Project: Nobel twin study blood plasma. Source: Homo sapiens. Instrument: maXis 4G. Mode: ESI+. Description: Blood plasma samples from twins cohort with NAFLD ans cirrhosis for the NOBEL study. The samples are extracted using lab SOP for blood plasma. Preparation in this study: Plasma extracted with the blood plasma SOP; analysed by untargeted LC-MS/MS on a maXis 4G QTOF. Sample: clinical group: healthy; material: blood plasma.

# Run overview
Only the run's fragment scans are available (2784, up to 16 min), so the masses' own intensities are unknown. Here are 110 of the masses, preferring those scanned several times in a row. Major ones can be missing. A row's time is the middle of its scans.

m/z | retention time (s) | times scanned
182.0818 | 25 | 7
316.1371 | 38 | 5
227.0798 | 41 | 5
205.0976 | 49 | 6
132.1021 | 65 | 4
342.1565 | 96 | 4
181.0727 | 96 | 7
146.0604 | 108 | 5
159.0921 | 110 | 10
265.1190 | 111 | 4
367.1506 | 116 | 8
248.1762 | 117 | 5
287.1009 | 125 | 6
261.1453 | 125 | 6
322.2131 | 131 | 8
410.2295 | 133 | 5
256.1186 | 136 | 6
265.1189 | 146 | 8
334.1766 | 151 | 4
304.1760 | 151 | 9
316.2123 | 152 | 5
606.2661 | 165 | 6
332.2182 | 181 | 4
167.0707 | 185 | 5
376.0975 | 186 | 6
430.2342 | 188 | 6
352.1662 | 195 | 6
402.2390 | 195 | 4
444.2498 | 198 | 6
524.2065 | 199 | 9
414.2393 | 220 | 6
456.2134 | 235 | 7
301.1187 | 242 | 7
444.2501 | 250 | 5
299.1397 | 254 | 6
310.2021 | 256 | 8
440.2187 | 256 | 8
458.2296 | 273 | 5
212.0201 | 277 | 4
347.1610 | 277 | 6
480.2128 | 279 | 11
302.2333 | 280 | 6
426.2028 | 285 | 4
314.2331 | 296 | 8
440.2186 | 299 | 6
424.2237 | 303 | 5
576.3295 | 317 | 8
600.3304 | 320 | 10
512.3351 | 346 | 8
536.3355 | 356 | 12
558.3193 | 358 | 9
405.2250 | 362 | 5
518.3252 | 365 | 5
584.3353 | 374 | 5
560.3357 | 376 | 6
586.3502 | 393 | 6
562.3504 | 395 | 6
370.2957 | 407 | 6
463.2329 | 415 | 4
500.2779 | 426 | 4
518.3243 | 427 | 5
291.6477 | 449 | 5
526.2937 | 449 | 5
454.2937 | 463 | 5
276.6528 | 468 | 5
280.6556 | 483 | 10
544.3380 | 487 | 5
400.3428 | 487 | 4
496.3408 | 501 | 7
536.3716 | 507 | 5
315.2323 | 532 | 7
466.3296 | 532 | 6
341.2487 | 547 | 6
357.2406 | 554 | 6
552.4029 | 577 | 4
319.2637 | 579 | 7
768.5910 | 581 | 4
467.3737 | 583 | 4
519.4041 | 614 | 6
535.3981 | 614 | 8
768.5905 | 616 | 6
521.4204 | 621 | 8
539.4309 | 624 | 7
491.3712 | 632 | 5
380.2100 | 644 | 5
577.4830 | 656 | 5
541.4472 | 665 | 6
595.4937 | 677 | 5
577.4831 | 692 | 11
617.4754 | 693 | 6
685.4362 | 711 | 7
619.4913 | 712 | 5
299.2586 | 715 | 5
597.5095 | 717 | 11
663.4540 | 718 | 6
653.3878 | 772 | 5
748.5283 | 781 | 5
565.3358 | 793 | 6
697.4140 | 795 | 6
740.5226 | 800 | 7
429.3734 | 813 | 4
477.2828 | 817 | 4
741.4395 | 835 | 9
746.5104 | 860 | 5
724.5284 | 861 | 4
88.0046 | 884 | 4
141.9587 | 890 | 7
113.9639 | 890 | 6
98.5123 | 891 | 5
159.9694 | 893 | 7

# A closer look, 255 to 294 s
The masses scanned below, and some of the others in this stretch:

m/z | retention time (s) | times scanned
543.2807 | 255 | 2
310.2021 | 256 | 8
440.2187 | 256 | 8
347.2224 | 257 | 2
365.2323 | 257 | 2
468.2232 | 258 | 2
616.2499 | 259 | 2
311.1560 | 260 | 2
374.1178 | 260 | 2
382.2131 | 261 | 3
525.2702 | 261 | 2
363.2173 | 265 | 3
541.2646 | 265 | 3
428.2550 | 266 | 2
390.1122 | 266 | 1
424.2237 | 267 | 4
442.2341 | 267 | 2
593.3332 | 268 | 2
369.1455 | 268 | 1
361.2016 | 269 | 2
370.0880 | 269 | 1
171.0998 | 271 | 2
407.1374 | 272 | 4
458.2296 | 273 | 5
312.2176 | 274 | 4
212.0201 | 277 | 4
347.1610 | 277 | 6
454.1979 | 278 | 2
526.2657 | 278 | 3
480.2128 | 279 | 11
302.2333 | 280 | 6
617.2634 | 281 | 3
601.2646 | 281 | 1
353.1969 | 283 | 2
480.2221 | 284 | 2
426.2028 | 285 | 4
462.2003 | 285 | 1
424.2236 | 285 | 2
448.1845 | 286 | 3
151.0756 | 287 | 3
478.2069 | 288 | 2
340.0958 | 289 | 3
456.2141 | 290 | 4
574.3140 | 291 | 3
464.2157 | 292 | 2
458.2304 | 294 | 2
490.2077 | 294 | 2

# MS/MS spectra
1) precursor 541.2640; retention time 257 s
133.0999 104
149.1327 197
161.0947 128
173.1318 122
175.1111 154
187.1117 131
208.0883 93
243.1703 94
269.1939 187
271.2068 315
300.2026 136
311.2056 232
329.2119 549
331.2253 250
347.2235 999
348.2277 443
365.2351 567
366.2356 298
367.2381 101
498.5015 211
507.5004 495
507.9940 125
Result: Best ion formula, uncertain: C27H41O11+. This scan alone may not settle the call.

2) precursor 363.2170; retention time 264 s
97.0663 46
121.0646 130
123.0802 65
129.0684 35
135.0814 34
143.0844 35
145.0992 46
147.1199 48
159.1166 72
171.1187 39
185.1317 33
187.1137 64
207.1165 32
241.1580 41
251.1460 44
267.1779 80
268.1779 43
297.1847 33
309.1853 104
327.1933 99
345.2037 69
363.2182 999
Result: [M+H]+ of C21H30O5; best candidate, uncertain: Hydrocortisone, CC12CCC(=O)C=C1CCC1C2C(O)CC2(C)C1CCC2(O)C(=O)CO.

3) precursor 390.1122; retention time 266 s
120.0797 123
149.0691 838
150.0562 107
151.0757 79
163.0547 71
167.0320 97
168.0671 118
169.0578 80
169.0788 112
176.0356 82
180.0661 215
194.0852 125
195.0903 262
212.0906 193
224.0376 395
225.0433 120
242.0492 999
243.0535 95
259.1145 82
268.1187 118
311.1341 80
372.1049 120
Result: Likely COC(=O)c1cnc(CS(=O)c2nc3ccc(OC)cc3[nH]2)c(C)c1OC (C18H19N3O5S, [M+H]+). Estimated probability 0.73. Likely class: Benzimidazoles.
Ranked candidates for C18H19N3O5S [M+H]+: COC(=O)c1cnc(CS(=O)c2nc3ccc(OC)cc3[nH]2)c(C)c1OC 0.73 | COc1ccc2nc(S(=O)C(C(=O)O)c3ncc(C)c(OC)c3C)[nH]c2c1 0.05 | not listed 0.22
Peaks: 242.0492 C10H12NO4S+ (piece *S(=O)Cc1ncc(C(=O)OC)c(OC)c1C) | 224.0376 C10H10NO3S+ | 195.0903 C10H13NO3+• | 180.0661 C9H10NO3+ (piece *c1ncc(C(=O)OC)c(OC)c1C) | 169.0788 C8H13N2S+

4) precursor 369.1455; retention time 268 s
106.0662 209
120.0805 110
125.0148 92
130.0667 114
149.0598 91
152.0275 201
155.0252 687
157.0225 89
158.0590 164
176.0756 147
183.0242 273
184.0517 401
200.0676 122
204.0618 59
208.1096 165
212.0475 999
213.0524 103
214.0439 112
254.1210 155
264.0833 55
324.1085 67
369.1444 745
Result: Likely formula C20H20N2O5 ([M+H]+, ion C20H21N2O5+). This scan alone may not settle the call. Estimated probability 0.73.
Ranked candidates for C20H20N2O5 [M+H]+: CCOC(=O)C1(C)NC(c2ccco2)C2C(=O)N(c3ccccc3)C(=O)C21 0.06 | O=C(O)C(Cc1ccccc1)NC(=O)N1Cc2ccccc2CC1C(=O)O 0.03 | COCCN1Cc2cccc(C(=O)Nc3ccc4c(c3)OCCO4)c2C1=O 0.03 | not listed 0.88
Peaks: 369.1444 C20H21N2O5+ precursor | 212.0475 C13H8O3+• | 208.1096 C12H16O3+• | 200.0676 C9H12O5+• | 184.0517 C12H8O2+• | 149.0598 C9H9O2+ | 120.0805 C8H10N+ | 106.0662 C7H8N+

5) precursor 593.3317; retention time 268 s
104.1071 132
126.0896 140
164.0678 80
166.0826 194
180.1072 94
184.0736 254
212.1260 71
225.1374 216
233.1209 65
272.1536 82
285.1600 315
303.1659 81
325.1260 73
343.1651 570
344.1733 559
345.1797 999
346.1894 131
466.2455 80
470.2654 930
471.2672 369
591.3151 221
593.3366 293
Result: Best ion formula, uncertain: C33H45N4O6+. This scan alone may not settle the call. Estimated probability 0.75.
Ranked candidates for C33H44N4O6 [M+H]+: CCC1=C(C)C(=O)NC1CC1=NC(=Cc2[nH]c(CC3NC(=O)C(CC)C3C)c(C)c2CCC(=O)O)C(CCC(=O)O)=C1C (in silico) 0.09 | CCC=C(C)C(Cc1[nH]c(C=C2N=C(CC3NC(=O)C(C)=C3CC)C(C)=C2CCC(=O)O)c(CCC(=O)O)c1C)NC=O 0.03 | not listed 0.88
Peaks: 593.3366 C33H45N4O6+ precursor | 470.2654 C26H36N3O5+ | 346.1894 C19H26N2O4+• | 344.1733 C19H24N2O4+• | 343.1651 C19H23N2O4+ | 303.1659 C12H23N4O5+ | 285.1600 C17H21N2O2+ | 166.0826 C4H12N3O4+ | 104.1071 C5H14NO+

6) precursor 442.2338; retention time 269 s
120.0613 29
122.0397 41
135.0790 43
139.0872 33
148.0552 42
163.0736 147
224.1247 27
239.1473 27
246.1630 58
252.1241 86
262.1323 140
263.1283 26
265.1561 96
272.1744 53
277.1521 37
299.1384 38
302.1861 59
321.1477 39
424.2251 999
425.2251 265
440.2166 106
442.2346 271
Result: Best ion formula, uncertain: C24H32N3O5+. Estimated probability 0.57.
Peaks: 442.2346 C24H32N3O5+ precursor | 424.2251 C24H30N3O4+ (loss of H2O) | 302.1861 C17H24N3O2+ | 265.1561 C14H21N2O3+ | 262.1323 C14H18N2O3+• | 252.1241 C13H18NO4+ | 163.0736 C8H9N3O+•

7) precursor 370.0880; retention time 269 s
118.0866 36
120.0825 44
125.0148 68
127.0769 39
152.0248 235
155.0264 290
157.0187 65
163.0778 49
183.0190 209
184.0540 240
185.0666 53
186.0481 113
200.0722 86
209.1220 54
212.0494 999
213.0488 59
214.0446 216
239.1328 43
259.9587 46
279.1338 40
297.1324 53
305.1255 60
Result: Best ion formula, uncertain: C17H21ClNO4S+.

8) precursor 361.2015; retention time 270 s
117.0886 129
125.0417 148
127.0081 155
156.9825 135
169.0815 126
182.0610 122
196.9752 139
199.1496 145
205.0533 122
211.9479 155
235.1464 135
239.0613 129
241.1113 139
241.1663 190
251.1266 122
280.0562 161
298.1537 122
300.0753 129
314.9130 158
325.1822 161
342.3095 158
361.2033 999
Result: Best ion formula, uncertain: C21H29O5+. Much of the strong signal is not assigned to this ion.

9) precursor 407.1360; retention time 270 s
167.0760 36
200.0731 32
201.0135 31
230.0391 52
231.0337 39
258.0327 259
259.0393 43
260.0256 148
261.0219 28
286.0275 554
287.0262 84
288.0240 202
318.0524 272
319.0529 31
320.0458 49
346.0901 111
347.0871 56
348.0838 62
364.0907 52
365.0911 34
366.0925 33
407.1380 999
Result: Likely Amlodipine metabolite M9, CCOC(=O)c1c(COCCN)nc(C)c(C(=O)OC)c1-c1ccccc1Cl (C20H23ClN2O5, [M+H]+).

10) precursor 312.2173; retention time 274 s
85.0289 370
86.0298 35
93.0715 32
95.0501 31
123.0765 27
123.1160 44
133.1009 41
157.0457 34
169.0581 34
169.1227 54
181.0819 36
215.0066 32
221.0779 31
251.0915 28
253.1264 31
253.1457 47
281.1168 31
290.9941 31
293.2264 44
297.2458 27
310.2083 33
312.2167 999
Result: Ion formula C17H30NO4+; adduct and structure open. Estimated probability 0.98.
Peaks: 312.2167 C17H30NO4+ precursor | 169.1227 C10H17O2+ | 133.1009 C10H13+ | 123.1160 C9H15+ | 95.0501 C6H7O+ | 85.0289 C4H5O2+

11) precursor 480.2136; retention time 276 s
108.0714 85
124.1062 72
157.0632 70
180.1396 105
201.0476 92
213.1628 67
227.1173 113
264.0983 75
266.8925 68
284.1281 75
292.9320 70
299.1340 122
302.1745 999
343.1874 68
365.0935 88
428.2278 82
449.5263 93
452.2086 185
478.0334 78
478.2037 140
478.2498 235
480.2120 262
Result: Best ion formula, uncertain: C26H30N3O6+. This scan alone may not settle the call.

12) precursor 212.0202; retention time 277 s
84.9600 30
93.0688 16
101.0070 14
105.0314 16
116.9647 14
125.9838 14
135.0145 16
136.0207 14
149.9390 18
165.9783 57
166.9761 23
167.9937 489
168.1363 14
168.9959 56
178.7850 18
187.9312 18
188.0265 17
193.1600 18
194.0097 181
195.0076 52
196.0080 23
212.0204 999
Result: [M+H]+ of C9H9NOS2; best candidate, uncertain: 2-(1,3-benzothiazol-2-ylsulfanyl)ethanol, OCCSc1nc2ccccc2s1. Estimated probability 0.68. Likely class: Benzothiazoles. This scan alone may not settle the call.
Ranked candidates for C9H9NOS2 [M+H]+: 2-(1,3-benzothiazol-2-ylsulfanyl)ethanol, OCCSc1nc2ccccc2s1 0.68 | 1-(1,3-benzothiazol-2-ylsulfanyl)ethanol, CC(O)Sc1nc2ccccc2s1 0.03 | 2-(2,1-benzothiazol-3-ylsulfanyl)ethanol, OCCSc1snc2ccccc12 0.03 | not listed 0.26
Peaks: 212.0204 C9H10NOS2+ precursor | 194.0097 C9H8NS2+ (loss of H2O) | 167.9937 C7H6NS2+ (loss of C2H4O) | 165.9783 C7H4NS2+ (loss of C2H6O)

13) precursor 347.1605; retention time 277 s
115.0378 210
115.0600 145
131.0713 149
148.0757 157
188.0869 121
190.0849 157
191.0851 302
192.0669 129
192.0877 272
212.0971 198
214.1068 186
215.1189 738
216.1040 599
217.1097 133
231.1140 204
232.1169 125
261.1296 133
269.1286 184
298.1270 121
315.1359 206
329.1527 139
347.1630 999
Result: Mass differences fit C5H8O4 to 215.1189. No formula scored well. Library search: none.

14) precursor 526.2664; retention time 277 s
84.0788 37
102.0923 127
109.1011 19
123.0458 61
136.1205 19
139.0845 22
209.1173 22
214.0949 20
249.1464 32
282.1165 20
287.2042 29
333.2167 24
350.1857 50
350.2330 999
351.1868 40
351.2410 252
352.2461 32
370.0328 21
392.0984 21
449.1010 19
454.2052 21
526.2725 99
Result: Best ion formula, uncertain: C26H40NO10+. This scan alone may not settle the call. Estimated probability 0.81.
Peaks: 351.2410 C20H33NO4+• | 350.2330 C20H32NO4+ | 102.0923 C5H12NO+

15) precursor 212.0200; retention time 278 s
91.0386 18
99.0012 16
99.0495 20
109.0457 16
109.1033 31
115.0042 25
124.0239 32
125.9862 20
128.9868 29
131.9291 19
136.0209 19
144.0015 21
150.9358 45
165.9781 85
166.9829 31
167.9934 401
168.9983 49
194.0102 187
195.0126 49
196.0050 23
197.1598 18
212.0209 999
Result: Likely formula C9H9NOS2 ([M+H]+, ion C9H10NOS2+). Estimated probability 0.80.
Ranked candidates for C9H9NOS2 [M+H]+: 2-(1,3-benzothiazol-2-ylsulfanyl)ethanol, OCCSc1nc2ccccc2s1 0.32 | not listed 0.68
Peaks: 212.0209 C9H10NOS2+ precursor | 194.0102 C9H8NS2+ (loss of H2O) | 167.9934 C7H6NS2+ (loss of C2H4O) | 165.9781 C7H4NS2+ (loss of C2H6O) | 136.0209 C7H6NS+ (loss of C2H4OS)

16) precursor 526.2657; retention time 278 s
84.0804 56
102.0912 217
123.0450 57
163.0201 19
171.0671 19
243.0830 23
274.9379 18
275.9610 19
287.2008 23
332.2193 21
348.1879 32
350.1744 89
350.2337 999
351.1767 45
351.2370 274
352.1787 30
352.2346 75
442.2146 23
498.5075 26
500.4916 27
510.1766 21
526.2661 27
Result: Best ion formula, uncertain: C26H40NO10+. This scan alone may not settle the call. Estimated probability 0.82.
Peaks: 526.2661 C26H40NO10+ precursor | 352.2346 C16H34NO7+ | 350.2337 C20H32NO4+ | 123.0450 C7H7O2+ | 102.0912 C5H12NO+ | 84.0804 C5H10N+

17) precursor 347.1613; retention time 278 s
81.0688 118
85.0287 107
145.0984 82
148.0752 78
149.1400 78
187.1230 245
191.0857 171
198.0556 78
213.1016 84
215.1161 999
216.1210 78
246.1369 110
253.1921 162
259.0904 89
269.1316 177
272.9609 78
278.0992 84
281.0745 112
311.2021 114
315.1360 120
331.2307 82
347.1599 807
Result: Likely formula C18H22N2O5 ([M+H]+, ion C18H23N2O5+). This scan alone may not settle the call. Estimated probability 0.72.
Peaks: 347.1599 C18H23N2O5+ precursor | 246.1369 C14H18N2O2+• | 213.1016 C13H13N2O+ | 198.0556 C12H8NO2+ | 191.0857 C15H11+ | 187.1230 C12H15N2+ | 148.0752 C9H10NO+ | 85.0287 C4H5O2+

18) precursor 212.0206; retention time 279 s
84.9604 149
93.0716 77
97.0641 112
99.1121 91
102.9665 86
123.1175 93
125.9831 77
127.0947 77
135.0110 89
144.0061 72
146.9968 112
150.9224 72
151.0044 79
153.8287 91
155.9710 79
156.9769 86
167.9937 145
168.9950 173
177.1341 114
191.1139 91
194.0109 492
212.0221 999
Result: Mass differences fit H2O to 194.0109. No formula scored well. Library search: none.

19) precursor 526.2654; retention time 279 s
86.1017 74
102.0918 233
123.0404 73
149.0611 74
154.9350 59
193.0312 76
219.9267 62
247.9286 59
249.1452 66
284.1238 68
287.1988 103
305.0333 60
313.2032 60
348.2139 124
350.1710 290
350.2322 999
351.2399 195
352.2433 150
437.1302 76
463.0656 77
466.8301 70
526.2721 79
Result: Best ion formula, uncertain: C26H40NO10+. Estimated probability 0.76.
Peaks: 351.2399 C20H33NO4+• | 350.2322 C20H32NO4+ | 102.0918 C5H12NO+

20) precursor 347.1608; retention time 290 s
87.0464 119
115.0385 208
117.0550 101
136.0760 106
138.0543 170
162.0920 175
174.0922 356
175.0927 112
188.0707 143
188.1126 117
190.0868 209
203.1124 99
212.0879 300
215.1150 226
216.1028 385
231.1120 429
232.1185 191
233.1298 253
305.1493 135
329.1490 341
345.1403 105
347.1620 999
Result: Likely formula C18H22N2O5 ([M+H]+, ion C18H23N2O5+). Estimated probability 0.81.
Peaks: 347.1620 C18H23N2O5+ precursor | 329.1490 C18H21N2O4+ (loss of H2O) | 305.1493 C16H21N2O4+ (loss of C2H2O) | 232.1185 C10H18NO5+ | 216.1028 C13H14NO2+ | 190.0868 C11H12NO2+ | 188.0707 C11H10NO2+ | 174.0922 C11H12NO+ | 162.0920 C10H12NO+ | 138.0543 C7H8NO2+ | 136.0760 C8H10NO+ | 117.0550 C5H9O3+ | 115.0385 C5H7O3+

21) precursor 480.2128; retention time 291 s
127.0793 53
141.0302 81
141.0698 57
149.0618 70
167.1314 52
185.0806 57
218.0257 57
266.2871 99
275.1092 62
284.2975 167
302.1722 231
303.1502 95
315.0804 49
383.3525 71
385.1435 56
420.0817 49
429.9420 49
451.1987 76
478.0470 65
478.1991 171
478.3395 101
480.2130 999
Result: Small ions: 141.0698 C11H9+. No formula scored well. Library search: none.

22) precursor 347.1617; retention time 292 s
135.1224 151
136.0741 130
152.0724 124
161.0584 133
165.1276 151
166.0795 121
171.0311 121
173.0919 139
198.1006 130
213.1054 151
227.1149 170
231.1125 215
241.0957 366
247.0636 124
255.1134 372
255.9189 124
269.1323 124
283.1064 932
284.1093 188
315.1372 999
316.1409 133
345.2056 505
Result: Best ion formula, uncertain: C18H23N2O5+. This scan alone may not settle the call.

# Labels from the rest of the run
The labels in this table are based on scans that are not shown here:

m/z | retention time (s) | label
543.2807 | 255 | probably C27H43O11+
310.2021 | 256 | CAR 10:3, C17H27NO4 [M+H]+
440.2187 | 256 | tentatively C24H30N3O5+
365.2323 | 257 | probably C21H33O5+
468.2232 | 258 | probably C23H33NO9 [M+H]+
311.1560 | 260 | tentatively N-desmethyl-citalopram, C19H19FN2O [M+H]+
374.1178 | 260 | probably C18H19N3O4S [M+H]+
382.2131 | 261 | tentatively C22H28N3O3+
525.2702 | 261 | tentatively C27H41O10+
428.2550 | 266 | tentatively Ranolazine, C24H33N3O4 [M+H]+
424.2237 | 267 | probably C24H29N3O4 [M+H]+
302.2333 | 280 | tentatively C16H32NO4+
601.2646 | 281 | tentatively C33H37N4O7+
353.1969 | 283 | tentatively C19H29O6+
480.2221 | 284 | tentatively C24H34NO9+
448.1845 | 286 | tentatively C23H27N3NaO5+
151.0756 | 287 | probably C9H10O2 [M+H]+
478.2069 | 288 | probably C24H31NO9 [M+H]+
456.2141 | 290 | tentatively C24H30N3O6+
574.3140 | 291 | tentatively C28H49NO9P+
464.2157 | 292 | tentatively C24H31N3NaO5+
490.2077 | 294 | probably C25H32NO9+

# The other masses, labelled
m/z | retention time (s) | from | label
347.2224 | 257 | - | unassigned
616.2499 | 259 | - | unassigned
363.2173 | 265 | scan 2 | tentatively Hydrocortisone, C21H30O5 [M+H]+
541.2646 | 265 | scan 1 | tentatively C27H41O11+
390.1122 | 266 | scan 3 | likely COC(=O)c1cnc(CS(=O)c2nc3ccc(OC)cc3[nH]2)c(C)c1OC, C18H19N3O5S [M+H]+
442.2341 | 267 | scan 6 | tentatively C24H32N3O5+
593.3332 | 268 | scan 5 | tentatively C33H45N4O6+
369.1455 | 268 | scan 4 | probably C20H20N2O5 [M+H]+
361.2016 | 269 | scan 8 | tentatively C21H29O5+ (the spectrum may be mixed)
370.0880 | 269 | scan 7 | tentatively C17H21ClNO4S+
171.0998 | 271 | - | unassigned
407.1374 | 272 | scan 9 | likely Amlodipine metabolite M9, C20H23ClN2O5 [M+H]+
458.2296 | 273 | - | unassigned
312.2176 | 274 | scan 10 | C17H30NO4+
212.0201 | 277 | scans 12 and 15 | tentatively 2-(1,3-benzothiazol-2-ylsulfanyl)ethanol, C9H9NOS2 [M+H]+, usually a lab contaminant
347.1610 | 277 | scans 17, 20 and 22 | probably C18H22N2O5 [M+H]+
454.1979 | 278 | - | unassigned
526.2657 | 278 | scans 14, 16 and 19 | tentatively C26H40NO10+
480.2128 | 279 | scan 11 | tentatively C26H30N3O6+
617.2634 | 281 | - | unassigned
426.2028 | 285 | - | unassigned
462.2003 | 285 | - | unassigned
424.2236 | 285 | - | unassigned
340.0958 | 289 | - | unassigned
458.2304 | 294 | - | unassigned